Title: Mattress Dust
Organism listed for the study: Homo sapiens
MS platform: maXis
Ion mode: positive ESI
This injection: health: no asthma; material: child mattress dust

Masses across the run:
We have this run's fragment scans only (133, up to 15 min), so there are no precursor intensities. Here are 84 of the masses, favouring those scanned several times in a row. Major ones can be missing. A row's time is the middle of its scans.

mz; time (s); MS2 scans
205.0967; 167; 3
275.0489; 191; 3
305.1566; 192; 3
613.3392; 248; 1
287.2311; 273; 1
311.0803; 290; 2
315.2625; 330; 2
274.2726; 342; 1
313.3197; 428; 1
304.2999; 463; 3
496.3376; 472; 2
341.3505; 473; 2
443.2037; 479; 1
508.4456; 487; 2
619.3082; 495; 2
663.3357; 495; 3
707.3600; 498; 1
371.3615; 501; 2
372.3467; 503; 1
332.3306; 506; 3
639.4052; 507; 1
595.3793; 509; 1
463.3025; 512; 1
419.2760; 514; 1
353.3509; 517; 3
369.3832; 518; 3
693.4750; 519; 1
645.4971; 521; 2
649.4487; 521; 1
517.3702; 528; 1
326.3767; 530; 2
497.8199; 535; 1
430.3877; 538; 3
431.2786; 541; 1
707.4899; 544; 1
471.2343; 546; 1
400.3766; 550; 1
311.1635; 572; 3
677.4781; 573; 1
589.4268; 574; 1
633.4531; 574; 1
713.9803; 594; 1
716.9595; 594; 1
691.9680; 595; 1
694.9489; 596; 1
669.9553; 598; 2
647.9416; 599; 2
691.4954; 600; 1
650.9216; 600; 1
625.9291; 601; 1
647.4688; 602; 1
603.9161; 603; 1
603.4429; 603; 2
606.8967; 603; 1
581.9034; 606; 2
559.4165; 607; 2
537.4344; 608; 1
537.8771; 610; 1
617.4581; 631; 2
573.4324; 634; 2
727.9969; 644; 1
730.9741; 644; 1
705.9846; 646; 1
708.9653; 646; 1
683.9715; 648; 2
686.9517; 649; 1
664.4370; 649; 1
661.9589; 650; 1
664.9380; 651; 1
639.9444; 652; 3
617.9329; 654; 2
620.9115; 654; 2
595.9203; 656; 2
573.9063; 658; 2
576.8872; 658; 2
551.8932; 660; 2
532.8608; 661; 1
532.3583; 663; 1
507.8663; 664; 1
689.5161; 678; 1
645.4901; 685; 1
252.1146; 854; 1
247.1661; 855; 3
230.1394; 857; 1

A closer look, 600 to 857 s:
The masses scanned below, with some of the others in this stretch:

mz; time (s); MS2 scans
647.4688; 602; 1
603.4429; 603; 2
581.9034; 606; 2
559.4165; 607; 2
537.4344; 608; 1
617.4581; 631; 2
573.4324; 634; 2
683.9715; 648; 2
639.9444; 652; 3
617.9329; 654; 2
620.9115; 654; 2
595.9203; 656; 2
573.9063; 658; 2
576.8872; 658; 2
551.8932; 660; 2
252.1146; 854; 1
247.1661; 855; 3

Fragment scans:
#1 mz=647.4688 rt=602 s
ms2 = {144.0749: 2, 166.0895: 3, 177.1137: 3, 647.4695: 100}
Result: Ion formula probably C33H68NaO10+. This scan alone may not settle the call.

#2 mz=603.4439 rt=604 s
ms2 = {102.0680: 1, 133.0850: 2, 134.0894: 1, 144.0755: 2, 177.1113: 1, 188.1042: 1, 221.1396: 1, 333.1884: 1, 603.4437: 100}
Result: Ion C31H64NaO9+, likely [M+Na]+ of C31H64O9; structure open.
Assigned peaks: 333.1884: C14H30NaO7+ | 603.4437: C31H64NaO9+ precursor
Possible structures for C31H64O9 [M+Na]+ (probability): 0.28 CCCCCCCCCCCCCCCOCCOCCOCCOCCOCCOCCOCCOCCO | 0.16 CCCCCCCCCCCCCOCCOCCOCCOCCOCCOCCOCCOCCOCC | 0.04 CCCCCCCCCCCCOCC(C)OCC(C)OCC(C)OCCOCCOCCOCCOCCO | 0.52 something else

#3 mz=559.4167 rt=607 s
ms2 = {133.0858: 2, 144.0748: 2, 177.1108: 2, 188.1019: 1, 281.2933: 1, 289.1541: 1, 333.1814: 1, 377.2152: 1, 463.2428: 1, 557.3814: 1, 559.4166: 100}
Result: Ion formula probably C29H60NaO8+. Another ion of the same compound would help confirm this.
Assigned peaks: 377.2152: C16H34NaO8+ loss of C13H26 | 559.4166: C29H60NaO8+ precursor

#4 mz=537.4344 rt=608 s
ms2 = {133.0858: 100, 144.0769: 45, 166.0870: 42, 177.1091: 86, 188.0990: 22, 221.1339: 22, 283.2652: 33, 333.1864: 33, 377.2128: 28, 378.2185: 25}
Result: Ion C29H61O8+, likely [M+H]+ of C29H60O8; structure open. Some main peaks are unassigned, so the spectrum may be mixed.

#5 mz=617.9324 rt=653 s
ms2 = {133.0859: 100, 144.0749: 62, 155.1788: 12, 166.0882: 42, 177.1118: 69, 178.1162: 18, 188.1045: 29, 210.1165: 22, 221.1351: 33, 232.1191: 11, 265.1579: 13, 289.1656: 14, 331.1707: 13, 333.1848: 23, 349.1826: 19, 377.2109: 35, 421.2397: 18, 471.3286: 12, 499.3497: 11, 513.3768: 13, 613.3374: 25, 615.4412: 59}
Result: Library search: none. Formula: undetermined. Small ions: 155.1788 C11H23+, 144.0749 C5H10N3O2+.

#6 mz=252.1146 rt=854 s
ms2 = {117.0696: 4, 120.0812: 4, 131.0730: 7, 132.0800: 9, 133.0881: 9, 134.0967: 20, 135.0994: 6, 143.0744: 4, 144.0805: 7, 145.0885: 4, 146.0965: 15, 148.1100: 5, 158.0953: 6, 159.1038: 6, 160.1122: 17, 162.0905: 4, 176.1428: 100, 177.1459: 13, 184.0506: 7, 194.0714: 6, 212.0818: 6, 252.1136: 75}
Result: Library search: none. Ranked ion formulas (unconfirmed): C14H19ClNO+ 0.41.

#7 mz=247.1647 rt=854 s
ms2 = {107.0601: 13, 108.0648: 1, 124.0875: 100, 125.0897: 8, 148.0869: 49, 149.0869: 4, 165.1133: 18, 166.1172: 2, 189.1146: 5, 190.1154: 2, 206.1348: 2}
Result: Ion formula probably C12H19N6+.
Assigned peaks: 107.0601: C6H7N2+ loss of C6H12N4 | 124.0875: C6H10N3+ loss of C6H9N3 | 148.0869: C8H10N3+ loss of C4H9N3 | 165.1133: C8H13N4+ loss of C4H6N2 | 189.1146: C10H13N4+ loss of C2H6N2

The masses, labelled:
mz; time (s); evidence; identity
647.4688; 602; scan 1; tentatively C33H68NaO10+
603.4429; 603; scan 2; probably C31H64O9 [M+Na]+
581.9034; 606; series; probably a PEG-type polymer or detergent, in a series 44.026 Da apart in neutral mass
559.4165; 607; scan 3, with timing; probably [M+Na]+ of the molecule that gives 537.4344 (C29H60O8)
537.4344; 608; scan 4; probably C29H60O8 [M+H]+ (the spectrum may be mixed)
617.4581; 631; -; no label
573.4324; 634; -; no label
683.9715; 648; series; probably a PEG-type polymer or detergent, in a series 44.026 Da apart in neutral mass
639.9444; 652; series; probably a PEG-type polymer or detergent, in a series 44.026 Da apart in neutral mass
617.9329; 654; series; probably a PEG-type polymer or detergent, in a series 44.026 Da apart in neutral mass
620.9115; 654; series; probably a PEG-type polymer or detergent, in a series 44.026 Da apart in neutral mass
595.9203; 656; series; probably a PEG-type polymer or detergent, in a series 44.026 Da apart in neutral mass
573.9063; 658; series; probably a PEG-type polymer or detergent, in a series 44.026 Da apart in neutral mass
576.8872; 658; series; probably a PEG-type polymer or detergent, in a series 44.026 Da apart in neutral mass
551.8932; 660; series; probably a PEG-type polymer or detergent, in a series 44.026 Da apart in neutral mass
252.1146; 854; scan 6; no label
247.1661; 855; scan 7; tentatively C12H19N6+

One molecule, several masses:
- At 608 s, 2 masses probably come from one molecule, C29H60O8: 537.4344 [M+H]+ and 559.4165 [M+Na]+.